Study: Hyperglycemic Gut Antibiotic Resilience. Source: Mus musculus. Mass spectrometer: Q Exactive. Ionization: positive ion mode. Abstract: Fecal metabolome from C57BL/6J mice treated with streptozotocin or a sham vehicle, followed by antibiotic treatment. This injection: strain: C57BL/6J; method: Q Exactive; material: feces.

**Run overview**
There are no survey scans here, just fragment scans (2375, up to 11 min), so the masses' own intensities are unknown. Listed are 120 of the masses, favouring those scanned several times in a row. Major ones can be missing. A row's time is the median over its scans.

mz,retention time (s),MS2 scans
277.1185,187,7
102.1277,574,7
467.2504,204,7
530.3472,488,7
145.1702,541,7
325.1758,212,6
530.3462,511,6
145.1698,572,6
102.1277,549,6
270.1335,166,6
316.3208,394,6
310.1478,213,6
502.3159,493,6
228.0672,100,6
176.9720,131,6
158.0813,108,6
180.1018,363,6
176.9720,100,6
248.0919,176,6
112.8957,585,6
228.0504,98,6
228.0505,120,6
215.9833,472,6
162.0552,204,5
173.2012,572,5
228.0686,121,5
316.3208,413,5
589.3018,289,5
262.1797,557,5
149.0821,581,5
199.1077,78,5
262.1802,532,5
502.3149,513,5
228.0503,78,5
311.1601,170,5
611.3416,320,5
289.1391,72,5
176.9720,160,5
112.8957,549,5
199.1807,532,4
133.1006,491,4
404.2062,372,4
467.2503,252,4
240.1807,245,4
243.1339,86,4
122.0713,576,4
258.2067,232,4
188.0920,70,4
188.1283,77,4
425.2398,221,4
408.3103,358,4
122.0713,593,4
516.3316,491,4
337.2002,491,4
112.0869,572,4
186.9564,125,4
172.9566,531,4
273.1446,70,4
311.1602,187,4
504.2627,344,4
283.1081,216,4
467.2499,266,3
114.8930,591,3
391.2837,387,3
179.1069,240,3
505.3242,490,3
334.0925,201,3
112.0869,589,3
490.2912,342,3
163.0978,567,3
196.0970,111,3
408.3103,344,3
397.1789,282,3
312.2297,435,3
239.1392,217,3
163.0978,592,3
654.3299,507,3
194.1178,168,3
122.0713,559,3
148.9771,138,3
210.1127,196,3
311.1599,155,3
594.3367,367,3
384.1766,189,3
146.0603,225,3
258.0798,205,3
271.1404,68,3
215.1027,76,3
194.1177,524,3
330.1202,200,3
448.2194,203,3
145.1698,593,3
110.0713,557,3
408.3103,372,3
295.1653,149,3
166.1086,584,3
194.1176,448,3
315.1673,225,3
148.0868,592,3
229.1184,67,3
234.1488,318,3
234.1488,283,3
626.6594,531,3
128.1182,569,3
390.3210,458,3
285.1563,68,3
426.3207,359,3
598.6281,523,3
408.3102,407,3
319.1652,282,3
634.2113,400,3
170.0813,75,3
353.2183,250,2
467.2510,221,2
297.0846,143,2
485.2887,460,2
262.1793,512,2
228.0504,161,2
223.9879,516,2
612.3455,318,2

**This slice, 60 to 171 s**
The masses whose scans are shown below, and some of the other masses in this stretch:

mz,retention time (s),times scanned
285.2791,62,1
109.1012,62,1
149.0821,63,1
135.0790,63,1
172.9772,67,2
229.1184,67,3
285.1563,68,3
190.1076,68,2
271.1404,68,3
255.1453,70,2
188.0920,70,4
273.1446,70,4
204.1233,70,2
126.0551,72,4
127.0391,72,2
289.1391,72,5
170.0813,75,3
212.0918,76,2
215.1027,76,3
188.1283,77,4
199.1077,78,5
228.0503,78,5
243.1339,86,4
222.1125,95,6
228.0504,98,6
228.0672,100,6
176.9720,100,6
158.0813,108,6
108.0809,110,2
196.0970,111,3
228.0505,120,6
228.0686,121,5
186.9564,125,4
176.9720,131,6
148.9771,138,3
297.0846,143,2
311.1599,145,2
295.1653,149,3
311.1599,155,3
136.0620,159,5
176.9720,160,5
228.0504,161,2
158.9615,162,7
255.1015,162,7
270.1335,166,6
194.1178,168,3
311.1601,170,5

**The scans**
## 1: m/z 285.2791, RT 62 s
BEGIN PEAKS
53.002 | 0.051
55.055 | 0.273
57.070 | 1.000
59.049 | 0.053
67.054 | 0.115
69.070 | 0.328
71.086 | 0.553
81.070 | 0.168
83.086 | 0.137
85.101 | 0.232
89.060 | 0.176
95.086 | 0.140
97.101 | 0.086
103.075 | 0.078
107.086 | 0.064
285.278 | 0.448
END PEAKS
[M+H]+ of C18H36O2; a weak lead is stearic acid, CCCCCCCCCCCCCCCCCC(=O)O or something close to it. Estimated probability 0.52. Class: Fatty Acyls.
Fragment ions: 55.055 = C4H7+; 57.070 = C4H9+; 59.049 = C3H7O+; 67.054 = C5H7+; 69.070 = C5H9+; 71.086 = C5H11+; 81.070 = C6H9+; 83.086 = C6H11+; 85.101 = C6H13+; 95.086 = C7H11+; 97.101 = C7H13+; 103.075 = C5H11O2+; 107.086 = C8H11+; 285.278 = C18H37O2+ precursor

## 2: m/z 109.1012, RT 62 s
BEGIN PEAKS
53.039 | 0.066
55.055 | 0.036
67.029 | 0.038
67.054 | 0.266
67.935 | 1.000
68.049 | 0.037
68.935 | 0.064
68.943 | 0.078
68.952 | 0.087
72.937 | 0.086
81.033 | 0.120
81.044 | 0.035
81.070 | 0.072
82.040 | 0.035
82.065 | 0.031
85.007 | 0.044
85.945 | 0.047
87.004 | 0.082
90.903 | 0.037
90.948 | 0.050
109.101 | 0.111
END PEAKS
The ion is C8H13+. Much of the strong signal is not assigned to this ion.

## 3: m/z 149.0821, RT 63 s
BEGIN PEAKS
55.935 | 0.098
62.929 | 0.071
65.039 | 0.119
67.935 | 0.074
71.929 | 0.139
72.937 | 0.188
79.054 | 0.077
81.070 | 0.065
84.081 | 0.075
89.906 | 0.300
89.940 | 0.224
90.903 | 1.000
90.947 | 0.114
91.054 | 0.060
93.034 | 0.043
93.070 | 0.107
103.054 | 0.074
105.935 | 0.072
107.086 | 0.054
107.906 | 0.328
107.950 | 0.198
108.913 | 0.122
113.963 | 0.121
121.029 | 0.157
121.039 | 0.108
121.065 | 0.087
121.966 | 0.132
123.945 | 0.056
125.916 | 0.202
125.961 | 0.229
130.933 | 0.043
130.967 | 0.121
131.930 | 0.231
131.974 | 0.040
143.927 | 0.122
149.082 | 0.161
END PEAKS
Tentative composition C7H9N4+. This spectrum alone may not be enough to confirm it. Much of the strong signal is not assigned to this ion.

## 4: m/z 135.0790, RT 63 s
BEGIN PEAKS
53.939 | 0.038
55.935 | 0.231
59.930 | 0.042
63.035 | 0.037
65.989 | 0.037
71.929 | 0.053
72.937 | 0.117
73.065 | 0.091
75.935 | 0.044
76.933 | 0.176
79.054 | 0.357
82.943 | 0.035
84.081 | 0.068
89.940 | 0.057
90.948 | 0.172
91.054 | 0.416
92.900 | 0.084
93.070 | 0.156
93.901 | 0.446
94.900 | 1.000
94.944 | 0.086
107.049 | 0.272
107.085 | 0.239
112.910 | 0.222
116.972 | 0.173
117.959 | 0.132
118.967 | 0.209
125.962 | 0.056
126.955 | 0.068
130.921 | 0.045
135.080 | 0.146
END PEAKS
Tentative composition C9H11O+. Much of the strong signal is not assigned to this ion.

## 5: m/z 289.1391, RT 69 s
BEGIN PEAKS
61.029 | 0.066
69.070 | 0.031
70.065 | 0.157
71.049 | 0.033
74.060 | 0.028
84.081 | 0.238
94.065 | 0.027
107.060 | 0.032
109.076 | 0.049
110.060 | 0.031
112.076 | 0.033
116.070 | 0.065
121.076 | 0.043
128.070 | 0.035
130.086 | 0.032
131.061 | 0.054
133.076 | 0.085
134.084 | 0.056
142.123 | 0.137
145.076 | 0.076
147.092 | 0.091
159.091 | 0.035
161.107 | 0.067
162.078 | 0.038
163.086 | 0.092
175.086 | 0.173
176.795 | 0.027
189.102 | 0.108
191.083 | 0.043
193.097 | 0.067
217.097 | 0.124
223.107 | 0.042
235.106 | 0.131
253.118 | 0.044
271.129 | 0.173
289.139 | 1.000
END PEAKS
Likely formula C12H20N2O6 ([M+H]+, ion C12H21N2O6+). Estimated probability 0.97.
Fragment ions: 61.029 = C2H5O2+; 69.070 = C5H9+; 70.065 = C4H8N+; 71.049 = C4H7O+; 74.060 = C3H8NO+; 84.081 = C5H10N+; 94.065 = C6H8N+; 107.060 = C6H7N2+; 109.076 = C6H9N2+; 110.060 = C6H8NO+; 112.076 = C6H10NO+; 116.070 = C5H10NO2+; 121.076 = C7H9N2+; 128.070 = C6H10NO2+; 130.086 = C6H12NO2+; 131.061 = C8H7N2+; 133.076 = C8H9N2+; 134.084 = C8H10N2+•; 142.123 = C8H16NO+; 145.076 = C9H9N2+; 147.092 = C9H11N2+; 159.091 = C10H11N2+; 161.107 = C10H13N2+; 163.086 = C9H11N2O+; 175.086 = C10H11N2O+; 189.102 = C11H13N2O+; 193.097 = C10H13N2O2+; 217.097 = C12H13N2O2+; 223.107 = C11H15N2O3+; 253.118 = C12H17N2O4+ (2 H2O lost); 271.129 = C12H19N2O5+ (H2O lost); 289.139 = C12H21N2O6+ precursor

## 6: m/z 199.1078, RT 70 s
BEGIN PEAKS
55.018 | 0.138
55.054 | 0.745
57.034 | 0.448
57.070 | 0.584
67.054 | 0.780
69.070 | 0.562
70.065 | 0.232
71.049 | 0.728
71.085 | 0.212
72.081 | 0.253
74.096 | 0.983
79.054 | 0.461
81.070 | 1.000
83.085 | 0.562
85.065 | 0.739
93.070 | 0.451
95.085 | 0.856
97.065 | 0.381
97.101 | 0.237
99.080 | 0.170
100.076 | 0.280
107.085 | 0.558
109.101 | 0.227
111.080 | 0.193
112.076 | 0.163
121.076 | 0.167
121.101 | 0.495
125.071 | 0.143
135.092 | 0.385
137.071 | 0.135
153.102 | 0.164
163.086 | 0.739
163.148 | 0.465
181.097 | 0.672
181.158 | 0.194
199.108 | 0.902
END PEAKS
The ion is C9H15N2O3+. Estimated probability 0.95.
Fragment ions: 55.018 = C3H3O+; 55.054 = C4H7+; 57.034 = C3H5O+; 57.070 = C4H9+; 67.054 = C5H7+; 69.070 = C5H9+; 70.065 = C4H8N+; 71.049 = C4H7O+; 71.085 = C5H11+; 72.081 = C4H10N+; 74.096 = C4H12N+; 79.054 = C6H7+; 81.070 = C6H9+; 83.085 = C6H11+; 85.065 = C5H9O+; 93.070 = C7H9+; 95.085 = C7H11+; 97.065 = C6H9O+; 97.101 = C7H13+; 99.080 = C6H11O+; 100.076 = C5H10NO+ (C4H5NO2 lost); 107.085 = C8H11+ (CH4N2O3 lost); 109.101 = C8H13+ (CH2N2O3 lost); 111.080 = C7H11O+ (C2H4N2O2 lost); 112.076 = C6H10NO+ (C3H5NO2 lost); 121.076 = C7H9N2+ (C2H6O3 lost); 125.071 = C6H9N2O+ (C3H6O2 lost); 135.092 = C8H11N2+ (CH2O2 + H2O lost); 137.071 = C7H9N2O+ (C2H6O2 lost); 153.102 = C8H13N2O+ (CH2O2 lost); 163.086 = C9H11N2O+ (2 H2O lost); 181.097 = C9H13N2O2+ (H2O lost); 199.108 = C9H15N2O3+ precursor

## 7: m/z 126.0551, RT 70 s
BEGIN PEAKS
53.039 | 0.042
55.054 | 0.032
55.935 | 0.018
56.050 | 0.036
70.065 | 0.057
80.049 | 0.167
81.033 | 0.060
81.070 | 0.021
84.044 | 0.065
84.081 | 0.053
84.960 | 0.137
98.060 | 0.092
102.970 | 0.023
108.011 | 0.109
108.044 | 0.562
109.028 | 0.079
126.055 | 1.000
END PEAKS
The ion is C6H8NO2+. Estimated probability 1.00.
Fragment ions: 53.039 = C4H5+ (C2H3NO2 lost); 55.054 = C4H7+ (C2HNO2 lost); 56.050 = C3H6N+ (C3H2O2 lost); 70.065 = C4H8N+ (C2O2 lost); 80.049 = C5H6N+ (CH2O2 lost); 81.033 = C5H5O+ (CH3NO lost); 84.044 = C4H6NO+ (C2H2O lost); 98.060 = C5H8NO+ (CO lost); 108.044 = C6H6NO+ (H2O lost); 109.028 = C6H5O2+ (NH3 lost); 126.055 = C6H8NO2+ precursor

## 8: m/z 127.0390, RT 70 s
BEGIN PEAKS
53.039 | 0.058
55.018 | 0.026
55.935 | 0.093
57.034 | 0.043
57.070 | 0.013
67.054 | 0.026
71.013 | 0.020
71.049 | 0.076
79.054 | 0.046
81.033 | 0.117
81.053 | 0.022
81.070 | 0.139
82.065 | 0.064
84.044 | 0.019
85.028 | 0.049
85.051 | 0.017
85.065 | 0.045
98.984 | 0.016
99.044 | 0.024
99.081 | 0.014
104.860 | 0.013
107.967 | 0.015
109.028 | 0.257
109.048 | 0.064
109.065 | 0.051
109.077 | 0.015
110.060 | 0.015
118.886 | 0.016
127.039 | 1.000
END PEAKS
The ion is C6H7O3+. Estimated probability 1.00.
Fragment ions: 53.039 = C4H5+ (C2H2O3 lost); 55.018 = C3H3O+ (C3H4O2 lost); 57.034 = C3H5O+ (C3H2O2 lost); 71.013 = C3H3O2+ (C3H4O lost); 71.049 = C4H7O+ (C2O2 lost); 81.033 = C5H5O+ (CH2O2 lost); 85.028 = C4H5O2+ (C2H2O lost); 99.044 = C5H7O2+ (CO lost); 109.028 = C6H5O2+ (H2O lost); 127.039 = C6H7O3+ precursor

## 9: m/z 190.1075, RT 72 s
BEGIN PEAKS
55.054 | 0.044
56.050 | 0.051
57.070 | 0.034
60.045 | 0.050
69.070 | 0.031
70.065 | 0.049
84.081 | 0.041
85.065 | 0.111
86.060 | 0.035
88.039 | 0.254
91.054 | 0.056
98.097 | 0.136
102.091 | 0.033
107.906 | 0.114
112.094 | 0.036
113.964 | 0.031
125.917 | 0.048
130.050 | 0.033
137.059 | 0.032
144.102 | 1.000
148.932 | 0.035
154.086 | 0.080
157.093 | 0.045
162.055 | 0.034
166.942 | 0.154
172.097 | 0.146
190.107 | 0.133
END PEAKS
The ion is C8H16NO4+. Estimated probability 1.00.
Fragment ions: 55.054 = C4H7+; 56.050 = C3H6N+; 60.045 = C2H6NO+; 70.065 = C4H8N+; 84.081 = C5H10N+; 85.065 = C5H9O+; 88.039 = C3H6NO2+; 91.054 = C7H7+; 98.097 = C6H12N+ (C2H4O4 lost); 144.102 = C7H14NO2+ (CH2O2 lost); 154.086 = C8H12NO2+ (2 H2O lost); 172.097 = C8H14NO3+ (H2O lost); 190.107 = C8H16NO4+ precursor

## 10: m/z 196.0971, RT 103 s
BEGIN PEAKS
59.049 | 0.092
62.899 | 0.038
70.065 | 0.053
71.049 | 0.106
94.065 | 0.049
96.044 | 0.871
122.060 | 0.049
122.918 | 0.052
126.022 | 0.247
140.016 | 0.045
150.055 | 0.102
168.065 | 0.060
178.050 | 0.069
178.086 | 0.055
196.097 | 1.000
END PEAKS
Tentative composition C10H14NO3+. A better scan would help confirm this. Estimated probability 0.85.
Chance of each structure for C10H13NO3 [M+H]+: 5-(4-oxo-1-pyridinyl)pentanoic acid, O=C(O)CCCCn1ccc(=O)cc1 (14%); 5-(2-oxo-1-pyridinyl)pentanoic acid, O=C(O)CCCCn1ccccc1=O (3%); not listed (83%)
Fragment ions: 59.049 = C3H7O+; 70.065 = C4H8N+; 71.049 = C4H7O+; 94.065 = C6H8N+; 96.044 = C5H6NO+; 122.060 = C7H8NO+ (C3H6O2 lost); 150.055 = C8H8NO2+ (C2H6O lost); 168.065 = C8H10NO3+ (C2H4 lost); 178.086 = C10H12NO2+ (H2O lost); 196.097 = C10H14NO3+ precursor

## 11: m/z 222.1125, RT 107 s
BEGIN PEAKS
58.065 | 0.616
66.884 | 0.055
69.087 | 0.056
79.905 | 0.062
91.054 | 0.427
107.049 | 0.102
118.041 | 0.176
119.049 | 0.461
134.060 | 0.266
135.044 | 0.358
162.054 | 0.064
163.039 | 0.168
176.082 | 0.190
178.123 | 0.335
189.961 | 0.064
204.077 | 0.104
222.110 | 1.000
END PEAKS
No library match. Formula candidates: C12H16NO3+, score 0.90. Top candidate: [M+H]+ of C12H15NO3. Under C12H16NO3+: peaks explained: 178.123 C11H16NO+, 163.039 C9H7O3+, 162.054 C9H8NO2+, 135.044 C8H7O2+, 134.060 C8H8NO+, 119.049 C8H7O+, 107.049 C7H7O+, 91.054 C7H7+, 58.065 C3H8N+. Losses from the precursor: CO2 to 178.123, C3H9N to 163.039.

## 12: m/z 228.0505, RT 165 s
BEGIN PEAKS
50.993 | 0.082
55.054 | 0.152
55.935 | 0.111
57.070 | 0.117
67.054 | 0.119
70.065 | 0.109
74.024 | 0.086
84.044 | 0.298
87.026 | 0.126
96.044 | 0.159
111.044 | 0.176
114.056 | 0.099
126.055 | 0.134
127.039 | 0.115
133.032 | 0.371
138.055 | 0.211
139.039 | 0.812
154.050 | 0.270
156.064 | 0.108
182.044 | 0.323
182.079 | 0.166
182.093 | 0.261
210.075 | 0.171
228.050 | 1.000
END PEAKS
The ion is C9H10NO6+. A better scan would help confirm this. Estimated probability 0.90.
Chance of each structure for C9H9NO6 [M+H]+: Stizolobic acid, NC(Cc1cc(C(=O)O)oc(=O)c1)C(=O)O (16%); methyl 5-nitro-4H-1,3-benzodioxole-5-carboxylate, COC(=O)C1([N+](=O)[O-])C=CC2=C(C1)OCO2 (15%); 3,8,10-trioxa-1-azabicyclo[7.3.1]tridec-5-ene-2,4,7-trione, O=C1C=CC(=O)OC2CN(CCO2)C(=O)O1 (5%); not listed (64%)
Fragment ions: 55.054 = C4H7+; 67.054 = C5H7+; 74.024 = C2H4NO2+; 84.044 = C4H6NO+; 96.044 = C5H6NO+; 111.044 = C6H7O2+; 114.056 = C5H8NO2+; 126.055 = C6H8NO2+; 127.039 = C6H7O3+; 138.055 = C7H8NO2+ (C2H2O4 lost); 139.039 = C7H7O3+ (C2H3NO3 lost); 154.050 = C7H8NO3+ (C2H2O3 lost); 182.044 = C8H8NO4+ (CH2O2 lost); 228.050 = C9H10NO6+ precursor

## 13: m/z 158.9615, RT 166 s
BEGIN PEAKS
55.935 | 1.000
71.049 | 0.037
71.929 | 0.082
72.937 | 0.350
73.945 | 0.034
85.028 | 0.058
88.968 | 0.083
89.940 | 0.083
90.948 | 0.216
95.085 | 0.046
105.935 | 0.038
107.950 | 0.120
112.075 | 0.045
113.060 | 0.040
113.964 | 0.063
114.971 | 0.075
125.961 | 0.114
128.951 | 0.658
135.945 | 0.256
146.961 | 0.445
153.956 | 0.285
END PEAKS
Likely salt cluster ion. Estimated probability 0.80.

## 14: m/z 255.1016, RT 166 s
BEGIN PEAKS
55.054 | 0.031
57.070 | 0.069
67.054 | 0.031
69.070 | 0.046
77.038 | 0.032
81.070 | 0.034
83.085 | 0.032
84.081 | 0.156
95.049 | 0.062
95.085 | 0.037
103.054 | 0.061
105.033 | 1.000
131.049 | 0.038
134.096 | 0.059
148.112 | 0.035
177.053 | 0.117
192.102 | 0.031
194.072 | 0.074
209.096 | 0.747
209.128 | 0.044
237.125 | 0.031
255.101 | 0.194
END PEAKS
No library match. No formula scored well. Losses from the precursor: CH2O2 to 209.096, C6H6 to 177.053. Low-mass fragments fit 134.096 C9H12N+, 103.054 C8H7+, 95.049 C6H7O+, 84.081 C5H10N+, 57.070 C4H9+. Possible markers: 84.081 (lysine or pipecolate immonium).

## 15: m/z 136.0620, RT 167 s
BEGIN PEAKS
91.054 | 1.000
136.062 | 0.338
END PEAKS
Tentative composition C5H6N5+. Much of the strong signal is not assigned to this ion.

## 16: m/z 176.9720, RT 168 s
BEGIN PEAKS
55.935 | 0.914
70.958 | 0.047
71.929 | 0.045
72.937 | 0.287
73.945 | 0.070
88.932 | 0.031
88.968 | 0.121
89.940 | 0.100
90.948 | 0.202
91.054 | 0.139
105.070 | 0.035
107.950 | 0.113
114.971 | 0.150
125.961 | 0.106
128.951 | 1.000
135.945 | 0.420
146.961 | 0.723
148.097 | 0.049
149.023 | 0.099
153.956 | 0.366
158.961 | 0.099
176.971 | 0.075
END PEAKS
Likely inorganic or metal-containing ion. Estimated probability 0.80.

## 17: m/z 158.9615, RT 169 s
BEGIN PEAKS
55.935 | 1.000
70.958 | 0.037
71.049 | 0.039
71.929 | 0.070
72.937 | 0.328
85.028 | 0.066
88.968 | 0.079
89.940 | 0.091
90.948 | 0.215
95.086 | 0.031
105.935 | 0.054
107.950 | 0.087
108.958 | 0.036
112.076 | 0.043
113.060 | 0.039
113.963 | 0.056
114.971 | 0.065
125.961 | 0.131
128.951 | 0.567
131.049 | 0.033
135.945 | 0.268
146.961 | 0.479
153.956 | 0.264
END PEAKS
Likely salt cluster ion. Estimated probability 0.80.

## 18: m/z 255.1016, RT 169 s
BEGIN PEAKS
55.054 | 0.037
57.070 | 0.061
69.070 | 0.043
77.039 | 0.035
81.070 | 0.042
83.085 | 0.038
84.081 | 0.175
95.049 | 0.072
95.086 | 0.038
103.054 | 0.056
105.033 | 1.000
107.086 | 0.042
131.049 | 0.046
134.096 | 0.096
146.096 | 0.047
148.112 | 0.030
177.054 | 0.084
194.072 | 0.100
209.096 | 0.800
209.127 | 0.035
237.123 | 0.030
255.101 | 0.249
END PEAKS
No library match. No formula scored well. Losses from the precursor: CH2O2 to 209.096. Low-mass fragments fit 134.096 C9H12N+, 103.054 C8H7+, 84.081 C5H10N+, 57.070 C4H9+. Possible markers: 84.081 (lysine or pipecolate immonium).

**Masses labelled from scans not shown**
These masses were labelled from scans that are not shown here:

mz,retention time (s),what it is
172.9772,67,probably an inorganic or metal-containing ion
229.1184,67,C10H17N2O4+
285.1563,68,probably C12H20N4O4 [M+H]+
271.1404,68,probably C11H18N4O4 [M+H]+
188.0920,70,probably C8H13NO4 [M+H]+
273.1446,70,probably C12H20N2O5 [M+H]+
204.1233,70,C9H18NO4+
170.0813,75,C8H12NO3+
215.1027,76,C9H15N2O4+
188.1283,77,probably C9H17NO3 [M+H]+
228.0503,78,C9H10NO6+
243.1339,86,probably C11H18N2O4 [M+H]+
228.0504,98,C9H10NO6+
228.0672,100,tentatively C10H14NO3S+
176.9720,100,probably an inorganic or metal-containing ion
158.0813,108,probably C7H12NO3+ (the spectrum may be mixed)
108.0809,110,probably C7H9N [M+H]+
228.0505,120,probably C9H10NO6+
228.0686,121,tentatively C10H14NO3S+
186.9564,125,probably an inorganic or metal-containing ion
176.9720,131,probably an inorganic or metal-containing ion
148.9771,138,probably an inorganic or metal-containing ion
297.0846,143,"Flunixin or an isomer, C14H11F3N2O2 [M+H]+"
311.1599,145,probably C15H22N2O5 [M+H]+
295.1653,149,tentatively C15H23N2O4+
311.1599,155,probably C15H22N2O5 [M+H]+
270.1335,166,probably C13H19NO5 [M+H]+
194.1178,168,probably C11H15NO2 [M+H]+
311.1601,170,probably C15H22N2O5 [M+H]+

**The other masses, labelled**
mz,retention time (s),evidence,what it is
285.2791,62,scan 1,"tentatively stearic acid or an isomer, C18H36O2 [M+H]+"
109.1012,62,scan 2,probably C8H13+ (the spectrum may be mixed)
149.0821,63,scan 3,tentatively C7H9N4+ (the spectrum may be mixed)
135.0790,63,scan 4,tentatively C9H11O+ (the spectrum may be mixed)
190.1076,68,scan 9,C8H16NO4+
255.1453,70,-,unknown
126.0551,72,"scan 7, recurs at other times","C6H8NO2+ (perhaps background, or a peak's tail)"
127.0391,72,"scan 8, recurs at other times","C6H7O3+ (perhaps background, or a peak's tail)"
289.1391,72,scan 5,probably C12H20N2O6 [M+H]+
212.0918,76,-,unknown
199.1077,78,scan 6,C9H15N2O3+
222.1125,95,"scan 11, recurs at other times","unknown (perhaps background, or a peak's tail)"
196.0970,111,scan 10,tentatively C10H14NO3+
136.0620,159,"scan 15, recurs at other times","tentatively C5H6N5+ (the spectrum may be mixed) (perhaps background, or a peak's tail)"
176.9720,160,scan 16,probably an inorganic or metal-containing ion
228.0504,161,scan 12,probably C9H10NO6+
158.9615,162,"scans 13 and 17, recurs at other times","probably a salt cluster ion (perhaps background, or a peak's tail)"
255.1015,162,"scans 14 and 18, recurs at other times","unknown (perhaps background, or a peak's tail)"